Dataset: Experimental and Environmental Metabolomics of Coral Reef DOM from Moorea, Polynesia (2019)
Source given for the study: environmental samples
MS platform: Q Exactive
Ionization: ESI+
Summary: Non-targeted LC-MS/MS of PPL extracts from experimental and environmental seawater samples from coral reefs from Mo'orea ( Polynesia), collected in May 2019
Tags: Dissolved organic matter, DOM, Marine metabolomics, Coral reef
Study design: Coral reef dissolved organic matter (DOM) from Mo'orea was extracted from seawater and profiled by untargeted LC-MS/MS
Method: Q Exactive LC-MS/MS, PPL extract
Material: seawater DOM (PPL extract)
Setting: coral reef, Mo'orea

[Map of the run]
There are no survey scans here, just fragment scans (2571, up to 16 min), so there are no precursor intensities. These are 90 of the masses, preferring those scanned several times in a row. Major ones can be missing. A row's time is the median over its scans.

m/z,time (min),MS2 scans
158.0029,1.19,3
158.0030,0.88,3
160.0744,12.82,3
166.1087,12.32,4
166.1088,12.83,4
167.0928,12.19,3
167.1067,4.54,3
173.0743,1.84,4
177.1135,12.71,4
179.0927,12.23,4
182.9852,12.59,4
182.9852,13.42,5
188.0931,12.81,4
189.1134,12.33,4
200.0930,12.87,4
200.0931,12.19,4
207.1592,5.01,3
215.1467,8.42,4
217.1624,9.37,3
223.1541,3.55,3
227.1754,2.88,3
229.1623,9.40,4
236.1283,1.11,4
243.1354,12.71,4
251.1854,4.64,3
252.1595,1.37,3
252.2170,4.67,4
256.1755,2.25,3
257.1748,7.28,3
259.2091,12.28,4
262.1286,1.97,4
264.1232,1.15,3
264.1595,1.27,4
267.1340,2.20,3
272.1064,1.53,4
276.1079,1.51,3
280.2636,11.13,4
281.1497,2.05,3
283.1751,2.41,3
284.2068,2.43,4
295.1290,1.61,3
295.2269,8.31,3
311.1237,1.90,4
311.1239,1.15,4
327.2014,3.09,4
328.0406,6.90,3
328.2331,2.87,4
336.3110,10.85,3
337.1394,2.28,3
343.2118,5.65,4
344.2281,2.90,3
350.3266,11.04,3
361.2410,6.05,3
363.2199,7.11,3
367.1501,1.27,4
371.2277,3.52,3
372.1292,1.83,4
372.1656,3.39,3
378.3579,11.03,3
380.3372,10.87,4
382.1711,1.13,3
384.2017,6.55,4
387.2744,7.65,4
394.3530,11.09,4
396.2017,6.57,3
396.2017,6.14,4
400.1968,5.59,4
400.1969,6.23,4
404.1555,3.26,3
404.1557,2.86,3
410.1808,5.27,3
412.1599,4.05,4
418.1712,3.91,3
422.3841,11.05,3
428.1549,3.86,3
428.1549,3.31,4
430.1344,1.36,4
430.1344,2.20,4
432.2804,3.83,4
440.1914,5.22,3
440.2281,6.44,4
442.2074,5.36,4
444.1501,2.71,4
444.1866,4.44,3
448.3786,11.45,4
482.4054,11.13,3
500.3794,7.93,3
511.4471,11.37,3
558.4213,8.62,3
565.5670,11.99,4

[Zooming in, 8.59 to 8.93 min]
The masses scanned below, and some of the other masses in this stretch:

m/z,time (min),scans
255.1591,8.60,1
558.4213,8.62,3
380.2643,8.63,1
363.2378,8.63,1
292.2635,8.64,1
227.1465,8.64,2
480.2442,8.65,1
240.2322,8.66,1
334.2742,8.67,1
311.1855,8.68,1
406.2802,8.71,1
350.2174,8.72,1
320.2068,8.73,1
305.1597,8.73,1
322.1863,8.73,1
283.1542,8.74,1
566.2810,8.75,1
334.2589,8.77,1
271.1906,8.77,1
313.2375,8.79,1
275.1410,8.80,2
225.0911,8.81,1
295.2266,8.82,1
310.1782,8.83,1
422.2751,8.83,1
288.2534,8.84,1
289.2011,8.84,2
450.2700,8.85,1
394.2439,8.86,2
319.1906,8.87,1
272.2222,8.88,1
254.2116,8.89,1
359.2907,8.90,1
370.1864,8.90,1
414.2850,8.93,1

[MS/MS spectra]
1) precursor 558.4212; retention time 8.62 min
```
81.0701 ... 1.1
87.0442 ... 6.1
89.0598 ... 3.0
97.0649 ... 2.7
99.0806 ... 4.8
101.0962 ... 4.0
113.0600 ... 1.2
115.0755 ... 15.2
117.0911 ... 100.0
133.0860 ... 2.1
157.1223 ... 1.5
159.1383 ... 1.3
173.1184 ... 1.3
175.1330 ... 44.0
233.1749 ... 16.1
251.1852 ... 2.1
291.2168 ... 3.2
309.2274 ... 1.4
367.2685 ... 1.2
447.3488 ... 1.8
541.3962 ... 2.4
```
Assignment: Fragments: 233.1749 C12H25O4+, 175.1330 C9H19O3+, 117.0911 C6H13O2+. [M+NH4]+ of C27H56O10; best candidate, uncertain: PPG (9), CC(O)COC(C)COC(C)COC(C)COC(C)COC(C)COC(C)COC(C)COC(C)CO. Class: Organooxygen compounds.
Ranked candidates for C27H56O10 [M+NH4]+:
PPG (9), CC(O)COC(C)COC(C)COC(C)COC(C)COC(C)COC(C)COC(C)COC(C)CO 0.67
something else 0.33

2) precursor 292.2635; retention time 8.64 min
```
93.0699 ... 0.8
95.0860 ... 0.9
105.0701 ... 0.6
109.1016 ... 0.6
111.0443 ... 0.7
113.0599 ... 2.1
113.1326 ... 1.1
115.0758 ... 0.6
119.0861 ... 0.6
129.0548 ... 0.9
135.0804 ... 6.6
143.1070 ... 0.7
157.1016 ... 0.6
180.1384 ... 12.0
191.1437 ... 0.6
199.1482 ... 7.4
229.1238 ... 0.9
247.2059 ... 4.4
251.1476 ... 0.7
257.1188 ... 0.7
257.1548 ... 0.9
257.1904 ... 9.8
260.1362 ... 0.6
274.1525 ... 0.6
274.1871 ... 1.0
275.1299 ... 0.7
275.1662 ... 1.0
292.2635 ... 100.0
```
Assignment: Fragment formulas: 180.1384 C11H18NO+, 135.0804 C9H11O+. Likely formula C19H33NO ([M+H]+, ion C19H34NO+). Class: Benzene and substituted derivatives.

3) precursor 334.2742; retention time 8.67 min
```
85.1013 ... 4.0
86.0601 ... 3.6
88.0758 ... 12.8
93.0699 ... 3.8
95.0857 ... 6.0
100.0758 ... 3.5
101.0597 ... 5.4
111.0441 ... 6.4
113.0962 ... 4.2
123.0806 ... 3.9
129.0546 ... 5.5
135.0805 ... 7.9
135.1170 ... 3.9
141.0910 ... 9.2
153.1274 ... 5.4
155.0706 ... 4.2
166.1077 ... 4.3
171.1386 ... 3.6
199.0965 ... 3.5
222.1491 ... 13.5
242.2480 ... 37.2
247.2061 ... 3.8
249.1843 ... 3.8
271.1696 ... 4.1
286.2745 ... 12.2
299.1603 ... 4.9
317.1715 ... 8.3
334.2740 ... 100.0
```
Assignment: Fragments: 242.2480 C15H32NO+, 222.1491 C13H20NO2+. Tentative composition C21H36NO2+.

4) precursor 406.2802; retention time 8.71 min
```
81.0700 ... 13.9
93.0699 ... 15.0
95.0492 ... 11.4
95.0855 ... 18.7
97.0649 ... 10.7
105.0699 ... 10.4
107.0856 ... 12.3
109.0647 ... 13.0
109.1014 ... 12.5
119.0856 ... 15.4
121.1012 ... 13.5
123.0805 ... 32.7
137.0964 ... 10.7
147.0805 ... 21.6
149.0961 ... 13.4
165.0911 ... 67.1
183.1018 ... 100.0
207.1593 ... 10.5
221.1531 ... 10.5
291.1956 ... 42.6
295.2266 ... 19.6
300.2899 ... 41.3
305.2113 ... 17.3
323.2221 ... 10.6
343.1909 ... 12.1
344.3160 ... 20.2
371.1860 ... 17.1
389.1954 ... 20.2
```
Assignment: Ion formula C20H40NO7+; adduct and structure open. A better scan would help confirm this.

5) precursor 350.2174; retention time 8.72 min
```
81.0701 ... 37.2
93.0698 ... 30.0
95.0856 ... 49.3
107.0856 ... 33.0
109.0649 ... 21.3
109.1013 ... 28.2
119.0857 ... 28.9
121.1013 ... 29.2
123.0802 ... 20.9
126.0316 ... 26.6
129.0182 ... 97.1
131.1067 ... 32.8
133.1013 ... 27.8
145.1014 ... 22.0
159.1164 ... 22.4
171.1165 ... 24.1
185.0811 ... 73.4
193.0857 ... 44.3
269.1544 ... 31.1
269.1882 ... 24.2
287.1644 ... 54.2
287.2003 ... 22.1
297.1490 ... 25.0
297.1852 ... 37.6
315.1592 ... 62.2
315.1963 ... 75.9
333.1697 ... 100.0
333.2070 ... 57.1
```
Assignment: Likely formula C16H28O7 ([M+NH4]+, ion C16H32NO7+). A better scan would help confirm this.

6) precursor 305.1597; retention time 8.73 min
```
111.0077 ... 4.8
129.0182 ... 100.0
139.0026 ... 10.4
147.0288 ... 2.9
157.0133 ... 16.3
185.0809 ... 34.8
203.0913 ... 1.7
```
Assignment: Fragment formulas: 185.0809 C9H13O4+, 157.0133 C6H5O5+, 129.0182 C5H5O4+, 111.0077 C5H3O3+. Tentatively 5-butoxy-3-butoxycarbonyl-3-hydroxy-5-oxopentanoic acid, CCCCOC(=O)CC(O)(CC(=O)O)C(=O)OCCCC or a related isomer (C14H24O7, [M+H]+).
Ranked candidates for C14H24O7 [M+H]+:
5-butoxy-3-butoxycarbonyl-3-hydroxy-5-oxopentanoic acid, CCCCOC(=O)CC(O)(CC(=O)O)C(=O)OCCCC 0.31
1,3-Dibutyl citrate, CCCCOC(=O)CC(O)(CC(=O)OCCCC)C(=O)O 0.22
CCCCOC(=O)CC(O)(CC(=O)OCC)C(=O)OCC 0.03
something else 0.44

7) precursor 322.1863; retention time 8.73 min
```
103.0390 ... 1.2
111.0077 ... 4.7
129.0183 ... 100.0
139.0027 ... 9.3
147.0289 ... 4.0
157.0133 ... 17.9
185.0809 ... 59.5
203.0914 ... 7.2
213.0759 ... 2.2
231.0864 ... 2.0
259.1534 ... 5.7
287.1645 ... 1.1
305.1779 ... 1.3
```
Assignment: Comes out with scan 6, and the two masses fit one molecule, C14H24O7, as [M+H]+ there and [M+NH4]+ here. From this scan alone: Peaks explained: 203.0914 C9H15O5+, 157.0133 C6H5O5+, 129.0183 C5H5O4+. Tentatively 1,3-Dibutyl citrate, CCCCOC(=O)CC(O)(CC(=O)OCCCC)C(=O)O or a related isomer (C14H24O7, [M+NH4]+).
Ranked candidates for C14H24O7 [M+NH4]+:
1,3-Dibutyl citrate, CCCCOC(=O)CC(O)(CC(=O)OCCCC)C(=O)O 0.28
5-butoxy-3-butoxycarbonyl-3-hydroxy-5-oxopentanoic acid, CCCCOC(=O)CC(O)(CC(=O)O)C(=O)OCCCC 0.09
something else 0.63

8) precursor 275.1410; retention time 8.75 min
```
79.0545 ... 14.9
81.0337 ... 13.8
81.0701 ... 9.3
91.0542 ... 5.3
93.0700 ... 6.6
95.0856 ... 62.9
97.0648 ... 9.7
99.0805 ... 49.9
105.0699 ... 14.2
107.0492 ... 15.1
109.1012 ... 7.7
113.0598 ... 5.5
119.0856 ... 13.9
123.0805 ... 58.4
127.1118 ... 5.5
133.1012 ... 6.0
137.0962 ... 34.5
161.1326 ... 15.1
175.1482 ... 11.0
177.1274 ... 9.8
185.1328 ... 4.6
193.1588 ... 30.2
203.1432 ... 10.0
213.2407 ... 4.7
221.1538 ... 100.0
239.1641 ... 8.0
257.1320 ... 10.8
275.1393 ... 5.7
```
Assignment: Tentative composition C15H24KO2+. This ion alone may not settle the call.

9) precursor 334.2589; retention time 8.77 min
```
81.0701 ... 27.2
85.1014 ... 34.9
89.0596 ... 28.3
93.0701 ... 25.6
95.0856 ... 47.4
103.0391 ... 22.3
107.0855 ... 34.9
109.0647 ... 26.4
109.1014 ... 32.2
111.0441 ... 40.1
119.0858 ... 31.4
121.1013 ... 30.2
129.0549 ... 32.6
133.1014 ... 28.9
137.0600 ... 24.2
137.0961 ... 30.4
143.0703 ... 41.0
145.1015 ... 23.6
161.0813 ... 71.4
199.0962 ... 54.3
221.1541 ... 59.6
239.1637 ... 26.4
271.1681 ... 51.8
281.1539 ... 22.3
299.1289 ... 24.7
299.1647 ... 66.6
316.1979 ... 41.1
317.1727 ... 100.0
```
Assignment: Tentative composition C17H36NO5+. This ion alone may not settle the call.

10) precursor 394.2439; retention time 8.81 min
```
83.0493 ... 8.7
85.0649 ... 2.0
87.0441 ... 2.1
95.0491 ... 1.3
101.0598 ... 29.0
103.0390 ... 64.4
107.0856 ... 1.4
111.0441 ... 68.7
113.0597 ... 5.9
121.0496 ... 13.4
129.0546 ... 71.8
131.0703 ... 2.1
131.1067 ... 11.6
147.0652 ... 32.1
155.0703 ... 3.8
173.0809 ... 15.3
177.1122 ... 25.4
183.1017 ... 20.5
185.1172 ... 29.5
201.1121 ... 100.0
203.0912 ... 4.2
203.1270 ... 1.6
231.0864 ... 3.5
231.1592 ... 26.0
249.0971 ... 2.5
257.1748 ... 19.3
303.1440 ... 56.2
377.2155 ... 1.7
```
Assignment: Assigned ions: 201.1121 C10H17O4+, 129.0546 C6H9O3+, 111.0441 C6H7O2+, 103.0390 C4H7O3+. Tentatively CCCCCC(=O)OCCOCCOCCOC(=O)CCCCC(=O)O or a related isomer (C18H32O8, [M+NH4]+).

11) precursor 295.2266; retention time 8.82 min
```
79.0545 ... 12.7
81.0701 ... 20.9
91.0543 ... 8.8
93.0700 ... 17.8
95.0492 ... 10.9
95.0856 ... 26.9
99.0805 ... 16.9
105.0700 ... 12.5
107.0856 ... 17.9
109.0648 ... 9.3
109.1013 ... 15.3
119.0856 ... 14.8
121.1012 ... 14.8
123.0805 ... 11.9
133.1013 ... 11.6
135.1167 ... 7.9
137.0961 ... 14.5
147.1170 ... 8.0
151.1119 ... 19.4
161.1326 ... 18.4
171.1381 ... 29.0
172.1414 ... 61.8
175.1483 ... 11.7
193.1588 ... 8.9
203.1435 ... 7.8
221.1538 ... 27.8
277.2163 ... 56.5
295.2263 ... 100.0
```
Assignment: Ion formula C18H31O3+; adduct and structure open.

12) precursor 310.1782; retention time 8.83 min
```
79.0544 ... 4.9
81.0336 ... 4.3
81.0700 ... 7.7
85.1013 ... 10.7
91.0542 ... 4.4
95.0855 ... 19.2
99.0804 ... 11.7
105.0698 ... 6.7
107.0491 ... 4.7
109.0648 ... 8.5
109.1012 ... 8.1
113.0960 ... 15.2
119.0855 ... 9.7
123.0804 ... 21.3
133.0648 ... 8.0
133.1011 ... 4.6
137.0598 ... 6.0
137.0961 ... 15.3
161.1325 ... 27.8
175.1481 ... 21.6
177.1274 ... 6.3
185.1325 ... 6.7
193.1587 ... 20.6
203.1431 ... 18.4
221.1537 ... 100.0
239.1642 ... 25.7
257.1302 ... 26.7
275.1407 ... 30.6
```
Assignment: Likely formula C15H29NO3 ([M+K]+, ion C15H29KNO3+). This ion alone may not settle the call.

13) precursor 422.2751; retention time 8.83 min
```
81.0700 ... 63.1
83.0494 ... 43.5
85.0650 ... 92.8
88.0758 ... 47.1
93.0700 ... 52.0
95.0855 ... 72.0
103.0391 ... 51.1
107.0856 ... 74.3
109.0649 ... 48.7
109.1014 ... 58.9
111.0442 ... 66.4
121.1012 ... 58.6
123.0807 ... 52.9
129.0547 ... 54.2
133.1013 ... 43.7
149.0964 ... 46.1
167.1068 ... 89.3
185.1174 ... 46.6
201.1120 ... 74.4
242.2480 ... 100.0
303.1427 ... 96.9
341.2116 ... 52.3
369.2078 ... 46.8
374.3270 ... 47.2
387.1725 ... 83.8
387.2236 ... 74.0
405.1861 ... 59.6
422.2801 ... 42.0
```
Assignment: Ion formula C20H40NO8+; adduct and structure open. A better scan would help confirm this.

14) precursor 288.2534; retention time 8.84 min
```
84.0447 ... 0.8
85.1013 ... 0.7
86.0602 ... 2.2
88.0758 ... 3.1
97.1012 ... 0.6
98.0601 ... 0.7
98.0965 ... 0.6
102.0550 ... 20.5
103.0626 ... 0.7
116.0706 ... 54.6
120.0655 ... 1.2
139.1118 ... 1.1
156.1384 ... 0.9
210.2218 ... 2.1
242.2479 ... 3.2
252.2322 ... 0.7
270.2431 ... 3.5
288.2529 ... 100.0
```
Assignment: Peaks explained: 116.0706 C5H10NO2+, 102.0550 C4H8NO2+. Tentatively 2-(dodecylamino)-3-hydroxybutanoic acid, CCCCCCCCCCCCNC(C(=O)O)C(C)O or a related isomer (C16H33NO3, [M+H]+).

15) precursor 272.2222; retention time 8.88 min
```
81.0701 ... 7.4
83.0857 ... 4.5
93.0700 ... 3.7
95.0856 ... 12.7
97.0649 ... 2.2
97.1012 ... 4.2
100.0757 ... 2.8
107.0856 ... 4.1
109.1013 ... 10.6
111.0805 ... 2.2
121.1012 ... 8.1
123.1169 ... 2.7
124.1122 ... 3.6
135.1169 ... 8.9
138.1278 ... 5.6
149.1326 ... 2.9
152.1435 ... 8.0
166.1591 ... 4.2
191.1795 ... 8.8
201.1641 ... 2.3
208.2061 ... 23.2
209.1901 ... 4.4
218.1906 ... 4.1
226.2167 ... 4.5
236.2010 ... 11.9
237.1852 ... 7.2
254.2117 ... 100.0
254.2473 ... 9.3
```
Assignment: Comes out with scan 12, and together they fit one molecule, C15H29NO3, as [M+K]+ there and [M+H]+ here. The ion is then C15H30NO3+.
Ranked candidates for C15H29NO3 [M+H]+:
15-amino-15-oxopentadecanoic acid, NC(=O)CCCCCCCCCCCCCC(=O)O (in silico) 0.16
something else 0.84

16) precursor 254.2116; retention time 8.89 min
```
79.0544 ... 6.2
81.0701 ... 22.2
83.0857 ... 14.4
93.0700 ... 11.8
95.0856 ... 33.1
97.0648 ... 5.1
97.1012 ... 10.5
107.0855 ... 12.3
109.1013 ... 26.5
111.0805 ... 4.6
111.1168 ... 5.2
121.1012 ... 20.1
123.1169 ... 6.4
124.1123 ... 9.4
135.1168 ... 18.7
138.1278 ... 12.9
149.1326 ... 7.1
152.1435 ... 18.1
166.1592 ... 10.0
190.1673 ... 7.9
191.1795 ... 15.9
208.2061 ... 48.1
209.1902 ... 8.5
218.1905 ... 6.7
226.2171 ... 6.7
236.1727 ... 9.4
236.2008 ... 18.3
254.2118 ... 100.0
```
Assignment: Assigned ions: 208.2061 C14H26N+, 95.0856 C7H11+. Ion formula C15H28NO2+; adduct and structure open.

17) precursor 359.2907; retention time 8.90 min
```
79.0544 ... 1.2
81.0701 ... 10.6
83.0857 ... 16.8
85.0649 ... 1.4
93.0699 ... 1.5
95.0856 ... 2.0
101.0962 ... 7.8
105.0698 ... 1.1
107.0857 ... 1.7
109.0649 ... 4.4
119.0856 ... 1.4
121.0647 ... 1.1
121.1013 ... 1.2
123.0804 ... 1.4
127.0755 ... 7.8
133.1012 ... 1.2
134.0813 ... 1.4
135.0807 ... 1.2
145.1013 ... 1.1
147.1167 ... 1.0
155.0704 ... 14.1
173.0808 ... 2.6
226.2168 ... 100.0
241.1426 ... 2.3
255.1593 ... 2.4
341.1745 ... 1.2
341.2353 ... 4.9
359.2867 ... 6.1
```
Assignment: Peaks explained: 226.2168 C14H28NO+, 155.0704 C8H11O3+, 83.0857 C6H11+, 81.0701 C6H9+. Likely formula C19H38N2O4 ([M+H]+, ion C19H39N2O4+).
Ranked candidates for C19H38N2O4 [M+H]+:
CCCCCCCCCCCC(=O)NCCN(CCO)CCC(=O)O 0.07
CCCCCCCCCCCC(=O)NCCN(CCO)C(C)C(=O)O 0.05
something else 0.88

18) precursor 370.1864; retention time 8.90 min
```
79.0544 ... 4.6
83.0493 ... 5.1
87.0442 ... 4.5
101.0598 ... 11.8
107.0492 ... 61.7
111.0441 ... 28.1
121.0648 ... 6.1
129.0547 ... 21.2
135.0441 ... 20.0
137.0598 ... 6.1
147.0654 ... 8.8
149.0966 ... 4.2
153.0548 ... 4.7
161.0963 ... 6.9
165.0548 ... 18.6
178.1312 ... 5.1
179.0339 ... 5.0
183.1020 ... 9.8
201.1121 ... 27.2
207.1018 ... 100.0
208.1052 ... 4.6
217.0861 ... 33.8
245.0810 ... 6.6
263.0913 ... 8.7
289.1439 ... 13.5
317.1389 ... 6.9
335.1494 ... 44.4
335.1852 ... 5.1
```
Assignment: Peaks explained: 335.1494 C18H23O6+, 207.1018 C12H15O3+, 107.0492 C7H7O+. Tentative composition C18H28NO7+.

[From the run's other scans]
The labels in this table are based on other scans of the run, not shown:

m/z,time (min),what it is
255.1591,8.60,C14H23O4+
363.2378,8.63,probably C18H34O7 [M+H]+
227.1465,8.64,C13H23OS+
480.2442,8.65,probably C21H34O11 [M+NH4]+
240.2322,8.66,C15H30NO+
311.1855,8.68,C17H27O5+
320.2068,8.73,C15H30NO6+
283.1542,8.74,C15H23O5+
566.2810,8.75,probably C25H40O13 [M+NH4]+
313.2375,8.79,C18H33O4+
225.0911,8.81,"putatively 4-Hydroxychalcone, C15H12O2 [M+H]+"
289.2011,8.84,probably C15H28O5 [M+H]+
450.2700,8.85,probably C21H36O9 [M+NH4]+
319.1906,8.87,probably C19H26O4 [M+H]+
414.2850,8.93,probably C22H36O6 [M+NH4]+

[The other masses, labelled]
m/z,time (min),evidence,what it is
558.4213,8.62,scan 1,"tentatively PPG (9), C27H56O10 [M+NH4]+, usually a lab contaminant"
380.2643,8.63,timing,probably [M+NH4]+ of the molecule that gives 363.2378 (C18H34O7)
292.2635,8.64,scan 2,probably C19H33NO [M+H]+
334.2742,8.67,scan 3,tentatively C21H36NO2+
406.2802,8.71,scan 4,probably C20H40NO7+
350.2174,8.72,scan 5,probably C16H28O7 [M+NH4]+
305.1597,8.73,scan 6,"tentatively 5-butoxy-3-butoxycarbonyl-3-hydroxy-5-oxopentanoic acid or an isomer, C14H24O7 [M+H]+"
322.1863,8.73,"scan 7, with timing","tentatively 1,3-Dibutyl citrate or an isomer, C14H24O7 [M+NH4]+, usually a lab contaminant, though it may just be [M+NH4]+ of the molecule that gives 305.1597 (C14H24O7)"
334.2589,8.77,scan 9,tentatively C17H36NO5+
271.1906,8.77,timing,probably [M+H-H2O]+ of the molecule that gives 289.2011 (C15H28O5)
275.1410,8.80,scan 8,tentatively C15H24KO2+
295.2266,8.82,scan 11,C18H31O3+
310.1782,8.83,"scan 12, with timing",probably [M+K]+ of the molecule that gives 272.2222 (C15H29NO3)
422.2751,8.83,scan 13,probably C20H40NO8+
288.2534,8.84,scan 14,"tentatively 2-(dodecylamino)-3-hydroxybutanoic acid or an isomer, C16H33NO3 [M+H]+"
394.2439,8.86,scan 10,"tentatively CCCCCC(=O)OCCOCCOCCOC(=O)CCCCC(=O)O or an isomer, C18H32O8 [M+NH4]+, usually a lab contaminant"
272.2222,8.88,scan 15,probably C15H29NO3 [M+H]+
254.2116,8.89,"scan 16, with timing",probably [M+H-H2O]+ of the molecule that gives 272.2222 (C15H29NO3)
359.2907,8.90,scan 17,probably C19H38N2O4 [M+H]+
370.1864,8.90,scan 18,tentatively C18H28NO7+

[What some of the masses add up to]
- At 8.63 min, 2 masses probably come from one molecule, C18H34O7: 363.2378 [M+H]+ and 380.2643 [M+NH4]+.
- At 8.84 min, 2 masses probably come from one molecule, C15H28O5: 289.2011 [M+H]+ and 271.1906 [M+H-H2O]+.
- At 8.88 min, 3 masses probably come from one molecule, C15H29NO3: 272.2222 [M+H]+, 310.1782 [M+K]+ and 254.2116 [M+H-H2O]+.